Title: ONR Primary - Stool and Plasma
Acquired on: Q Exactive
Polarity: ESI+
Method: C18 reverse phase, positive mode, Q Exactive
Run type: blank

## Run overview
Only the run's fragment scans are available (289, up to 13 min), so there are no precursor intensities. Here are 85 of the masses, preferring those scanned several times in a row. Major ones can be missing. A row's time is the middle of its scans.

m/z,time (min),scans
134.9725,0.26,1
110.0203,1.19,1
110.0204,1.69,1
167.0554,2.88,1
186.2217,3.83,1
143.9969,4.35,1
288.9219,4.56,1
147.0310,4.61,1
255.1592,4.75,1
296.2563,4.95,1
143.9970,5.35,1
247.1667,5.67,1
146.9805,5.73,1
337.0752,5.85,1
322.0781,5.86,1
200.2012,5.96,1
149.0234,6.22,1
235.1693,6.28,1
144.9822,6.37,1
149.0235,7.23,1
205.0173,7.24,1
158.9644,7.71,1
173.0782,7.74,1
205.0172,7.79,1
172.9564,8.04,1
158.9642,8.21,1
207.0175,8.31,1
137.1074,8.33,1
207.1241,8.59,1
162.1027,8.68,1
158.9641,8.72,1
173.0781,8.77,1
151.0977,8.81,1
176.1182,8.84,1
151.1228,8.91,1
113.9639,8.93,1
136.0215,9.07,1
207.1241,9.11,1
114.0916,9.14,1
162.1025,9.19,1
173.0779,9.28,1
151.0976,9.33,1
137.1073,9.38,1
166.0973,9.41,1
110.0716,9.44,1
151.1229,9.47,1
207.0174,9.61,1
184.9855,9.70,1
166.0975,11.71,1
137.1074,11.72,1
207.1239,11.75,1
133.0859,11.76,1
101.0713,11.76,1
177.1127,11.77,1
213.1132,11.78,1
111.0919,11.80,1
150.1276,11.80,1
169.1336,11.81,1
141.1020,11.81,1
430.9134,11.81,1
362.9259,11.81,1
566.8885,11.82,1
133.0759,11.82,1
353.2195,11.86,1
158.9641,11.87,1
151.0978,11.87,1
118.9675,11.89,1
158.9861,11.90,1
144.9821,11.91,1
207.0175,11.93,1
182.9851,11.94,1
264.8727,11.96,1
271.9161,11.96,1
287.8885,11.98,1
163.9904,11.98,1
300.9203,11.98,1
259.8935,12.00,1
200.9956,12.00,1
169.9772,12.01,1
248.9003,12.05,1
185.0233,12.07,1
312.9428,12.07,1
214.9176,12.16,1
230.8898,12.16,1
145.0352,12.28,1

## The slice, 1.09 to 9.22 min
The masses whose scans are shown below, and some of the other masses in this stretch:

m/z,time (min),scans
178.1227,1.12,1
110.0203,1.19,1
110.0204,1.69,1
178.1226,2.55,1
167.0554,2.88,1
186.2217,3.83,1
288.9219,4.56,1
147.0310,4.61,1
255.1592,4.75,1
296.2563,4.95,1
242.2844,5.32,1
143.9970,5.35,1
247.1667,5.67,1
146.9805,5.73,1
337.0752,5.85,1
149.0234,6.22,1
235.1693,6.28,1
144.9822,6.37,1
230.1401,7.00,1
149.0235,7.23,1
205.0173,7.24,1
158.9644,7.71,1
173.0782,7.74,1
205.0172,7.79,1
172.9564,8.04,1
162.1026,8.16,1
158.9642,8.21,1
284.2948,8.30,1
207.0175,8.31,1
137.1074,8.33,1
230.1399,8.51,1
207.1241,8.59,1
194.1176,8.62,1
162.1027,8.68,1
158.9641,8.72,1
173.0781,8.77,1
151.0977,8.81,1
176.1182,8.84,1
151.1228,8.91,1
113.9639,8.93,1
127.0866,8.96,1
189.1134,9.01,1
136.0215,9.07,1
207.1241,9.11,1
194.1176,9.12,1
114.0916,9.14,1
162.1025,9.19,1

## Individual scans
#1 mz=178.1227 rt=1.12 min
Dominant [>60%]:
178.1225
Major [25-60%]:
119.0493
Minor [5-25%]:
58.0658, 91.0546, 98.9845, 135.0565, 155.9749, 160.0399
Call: Composition C11H16NO+; not identified further.
Assigned peaks: 178.1225: precursor | 119.0493: C8H7O+ (C3H9N lost) | 91.0546: C7H7+ (C4H9NO lost) | 58.0658: C3H8N+ (C8H8O lost)
Candidates for C11H16NO [M]+, with the chance of each: (2-formylphenyl)methyl-trimethylazanium, C[N+](C)(C)Cc1ccccc1C=O 22% | trimethyl(phenacyl)azanium, C[N+](C)(C)CC(=O)c1ccccc1 14% | (3-formylphenyl)methyl-trimethylazanium, C[N+](C)(C)Cc1cccc(C=O)c1 11% | (4-formylphenyl)methyl-trimethylazanium, C[N+](C)(C)Cc1ccc(C=O)cc1 5% | other 48%

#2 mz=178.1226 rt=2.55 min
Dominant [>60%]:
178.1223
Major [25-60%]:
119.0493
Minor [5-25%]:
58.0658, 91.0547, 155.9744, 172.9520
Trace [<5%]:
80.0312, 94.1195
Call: Composition C11H16NO+; not identified further.
Assigned peaks: 178.1223: precursor | 119.0493: C8H7O+ (C3H9N lost) | 91.0547: C7H7+ (C4H9NO lost) | 58.0658: C3H8N+ (C8H8O lost)
Candidates for C11H16NO [M]+, with the chance of each: (3-formylphenyl)methyl-trimethylazanium, C[N+](C)(C)Cc1cccc(C=O)c1 34% | (2-formylphenyl)methyl-trimethylazanium, C[N+](C)(C)Cc1ccccc1C=O 27% | trimethyl(phenacyl)azanium, C[N+](C)(C)CC(=O)c1ccccc1 16% | (4-formylphenyl)methyl-trimethylazanium, C[N+](C)(C)Cc1ccc(C=O)cc1 4% | other 19%

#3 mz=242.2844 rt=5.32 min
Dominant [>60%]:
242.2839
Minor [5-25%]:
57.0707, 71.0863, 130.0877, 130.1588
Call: Composition C16H36N+; not identified further. Class: Organonitrogen compounds.
Assigned peaks: 242.2839: precursor | 130.1588: C8H20N+ (C8H16 lost) | 71.0863: C5H11+ (C11H25N lost) | 57.0707: C4H9+ (C12H27N lost)

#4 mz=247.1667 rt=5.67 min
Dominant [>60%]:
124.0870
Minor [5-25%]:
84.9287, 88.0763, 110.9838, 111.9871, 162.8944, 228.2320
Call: Composition C12H19N6+; not identified further.
Assigned peaks: 124.0870: C6H10N3+ (C6H9N3 lost)

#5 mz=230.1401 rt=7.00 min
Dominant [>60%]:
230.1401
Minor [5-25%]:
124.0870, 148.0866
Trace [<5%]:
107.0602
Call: Composition C12H16N5+; not identified further.
Assigned peaks: 230.1401: precursor | 148.0866: C8H10N3+ (C4H6N2 lost) | 124.0870: C6H10N3+ (C6H6N2 lost) | 107.0602: C6H7N2+ (C6H9N3 lost)

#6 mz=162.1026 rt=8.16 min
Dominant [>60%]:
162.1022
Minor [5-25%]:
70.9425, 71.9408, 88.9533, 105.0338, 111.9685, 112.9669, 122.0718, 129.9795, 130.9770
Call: Tentative composition C9H12N3+.

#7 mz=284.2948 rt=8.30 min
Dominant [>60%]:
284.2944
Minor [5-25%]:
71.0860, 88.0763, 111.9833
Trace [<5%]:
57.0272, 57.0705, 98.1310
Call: Ion C18H38NO+, likely [M+H]+ of C18H37NO; structure open.
Assigned peaks: 284.2944: precursor | 88.0763: C4H10NO+ (C14H28 lost) | 71.0860: C5H11+ | 57.0705: C4H9+
Candidates for C18H37NO [M+H]+, with the chance of each: 4-tetradecylmorpholine, CCCCCCCCCCCCCCN1CCOCC1 30% | other 70%

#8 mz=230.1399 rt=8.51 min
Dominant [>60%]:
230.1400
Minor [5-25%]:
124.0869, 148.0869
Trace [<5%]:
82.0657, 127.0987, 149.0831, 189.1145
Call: Composition C12H16N5+; not identified further. Class: Diazines.
Assigned peaks: 230.1400: precursor | 189.1145: C10H13N4+ (C2H3N lost) | 149.0831: C7H9N4+ (C5H7N lost) | 148.0869: C8H10N3+ (C4H6N2 lost) | 127.0987: C5H11N4+ (C7H5N lost) | 124.0869: C6H10N3+ (C6H6N2 lost) | 82.0657: C5H8N+ (C7H8N4 lost)

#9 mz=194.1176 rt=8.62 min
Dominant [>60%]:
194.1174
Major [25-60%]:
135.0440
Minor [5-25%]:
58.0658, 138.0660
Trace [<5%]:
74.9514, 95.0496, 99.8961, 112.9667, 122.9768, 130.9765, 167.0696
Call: Ion C11H16NO2+, likely [M+H]+ of C11H15NO2; structure open.
Assigned peaks: 194.1174: precursor | 135.0440: C8H7O2+ (C3H9N lost) | 95.0496: C6H7O+ (C5H9NO lost) | 58.0658: C3H8N+ (C8H8O2 lost)
Candidates for C11H15NO2 [M+H]+, with the chance of each: 1,3-Benzodioxolylbutanamine, CCC(N)Cc1ccc2c(c1)OCO2 10% | CNC(C)Cc1cccc(C(=O)O)c1 (in silico) 5% | other 85%

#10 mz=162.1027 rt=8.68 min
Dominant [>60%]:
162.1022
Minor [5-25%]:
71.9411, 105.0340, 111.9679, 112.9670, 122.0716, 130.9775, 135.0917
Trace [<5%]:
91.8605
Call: Tentative composition C9H12N3+. The call may need more than this one scan.

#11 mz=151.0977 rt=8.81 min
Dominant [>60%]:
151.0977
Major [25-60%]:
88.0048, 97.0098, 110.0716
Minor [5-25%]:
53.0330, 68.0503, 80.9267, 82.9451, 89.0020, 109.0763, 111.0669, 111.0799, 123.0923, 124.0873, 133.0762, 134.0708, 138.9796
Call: Tentative composition C7H11N4+.

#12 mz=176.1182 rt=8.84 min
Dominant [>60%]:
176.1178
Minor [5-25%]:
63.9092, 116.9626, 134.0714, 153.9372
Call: Tentative composition C10H14N3+.

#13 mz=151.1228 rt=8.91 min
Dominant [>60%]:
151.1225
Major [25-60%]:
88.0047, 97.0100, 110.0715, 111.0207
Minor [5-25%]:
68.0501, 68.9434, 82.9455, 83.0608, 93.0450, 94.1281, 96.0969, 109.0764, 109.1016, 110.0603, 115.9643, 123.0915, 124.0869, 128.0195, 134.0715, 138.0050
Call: Precursor loses C2H4 to 123.0915, C3H6 to 109.0764, C5H8 to 83.0608.

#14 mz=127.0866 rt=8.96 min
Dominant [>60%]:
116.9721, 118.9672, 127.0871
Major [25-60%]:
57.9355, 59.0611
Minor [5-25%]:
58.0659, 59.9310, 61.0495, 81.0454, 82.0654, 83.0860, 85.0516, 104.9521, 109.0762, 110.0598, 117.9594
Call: Ion C6H11N2O+, likely [M+H]+ of C6H10N2O; structure open.

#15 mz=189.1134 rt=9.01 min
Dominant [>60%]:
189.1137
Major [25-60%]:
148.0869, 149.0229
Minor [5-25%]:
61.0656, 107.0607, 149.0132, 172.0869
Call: Composition C10H13N4+; not identified further. May be an in-source fragment.

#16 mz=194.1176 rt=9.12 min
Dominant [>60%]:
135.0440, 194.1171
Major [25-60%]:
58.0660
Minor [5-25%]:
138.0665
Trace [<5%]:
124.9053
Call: Ion C11H16NO2+, likely [M+H]+ of C11H15NO2; structure open.
Assigned peaks: 194.1171: precursor | 135.0440: C8H7O2+ (C3H9N lost) | 58.0660: C3H8N+ (C8H8O2 lost)
Candidates for C11H15NO2 [M+H]+, with the chance of each: 1,3-Benzodioxolylbutanamine, CCC(N)Cc1ccc2c(c1)OCO2 28% | 3-[[ethyl(methyl)amino]methyl]benzoic acid, CCN(C)Cc1cccc(C(=O)O)c1 3% | other 69%

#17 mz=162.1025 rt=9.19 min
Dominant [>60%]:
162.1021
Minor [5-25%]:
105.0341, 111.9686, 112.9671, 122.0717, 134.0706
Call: Tentative composition C9H12N3+.

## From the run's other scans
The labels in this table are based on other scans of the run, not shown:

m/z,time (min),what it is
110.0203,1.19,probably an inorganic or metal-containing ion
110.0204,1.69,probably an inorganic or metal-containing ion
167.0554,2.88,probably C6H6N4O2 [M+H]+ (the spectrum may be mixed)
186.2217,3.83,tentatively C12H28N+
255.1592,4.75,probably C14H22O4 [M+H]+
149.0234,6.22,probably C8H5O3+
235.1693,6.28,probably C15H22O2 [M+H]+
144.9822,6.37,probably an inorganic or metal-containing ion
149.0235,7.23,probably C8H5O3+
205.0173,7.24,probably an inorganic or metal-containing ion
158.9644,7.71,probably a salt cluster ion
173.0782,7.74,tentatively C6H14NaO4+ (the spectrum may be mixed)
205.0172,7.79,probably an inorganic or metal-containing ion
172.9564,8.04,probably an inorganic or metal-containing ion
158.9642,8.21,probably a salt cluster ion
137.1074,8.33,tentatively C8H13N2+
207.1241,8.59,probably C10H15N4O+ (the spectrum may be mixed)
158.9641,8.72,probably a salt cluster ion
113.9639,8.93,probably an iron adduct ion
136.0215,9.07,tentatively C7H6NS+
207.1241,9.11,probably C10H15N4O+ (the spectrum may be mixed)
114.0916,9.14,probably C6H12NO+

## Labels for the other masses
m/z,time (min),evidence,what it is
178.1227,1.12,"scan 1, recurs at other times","C11H16NO+ (perhaps background, or a peak's tail)"
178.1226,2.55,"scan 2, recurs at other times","C11H16NO+ (perhaps background, or a peak's tail)"
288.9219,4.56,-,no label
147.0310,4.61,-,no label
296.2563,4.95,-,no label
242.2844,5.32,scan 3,C16H36N+
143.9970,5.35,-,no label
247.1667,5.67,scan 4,C12H19N6+
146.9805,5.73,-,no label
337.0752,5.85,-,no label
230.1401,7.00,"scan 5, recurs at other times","C12H16N5+ (perhaps background, or a peak's tail)"
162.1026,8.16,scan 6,tentatively C9H12N3+
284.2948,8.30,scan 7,probably C18H37NO [M+H]+
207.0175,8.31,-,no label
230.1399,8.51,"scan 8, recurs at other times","C12H16N5+ (perhaps background, or a peak's tail)"
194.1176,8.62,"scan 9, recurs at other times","probably C11H15NO2 [M+H]+ (perhaps background, or a peak's tail)"
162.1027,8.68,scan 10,tentatively C9H12N3+
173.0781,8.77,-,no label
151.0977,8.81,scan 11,tentatively C7H11N4+
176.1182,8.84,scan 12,tentatively C10H14N3+
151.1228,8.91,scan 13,no label
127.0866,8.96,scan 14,probably C6H10N2O [M+H]+
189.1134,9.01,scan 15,probably C10H13N4+
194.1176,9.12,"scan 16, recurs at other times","probably C11H15NO2 [M+H]+ (perhaps background, or a peak's tail)"
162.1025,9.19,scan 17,tentatively C9H12N3+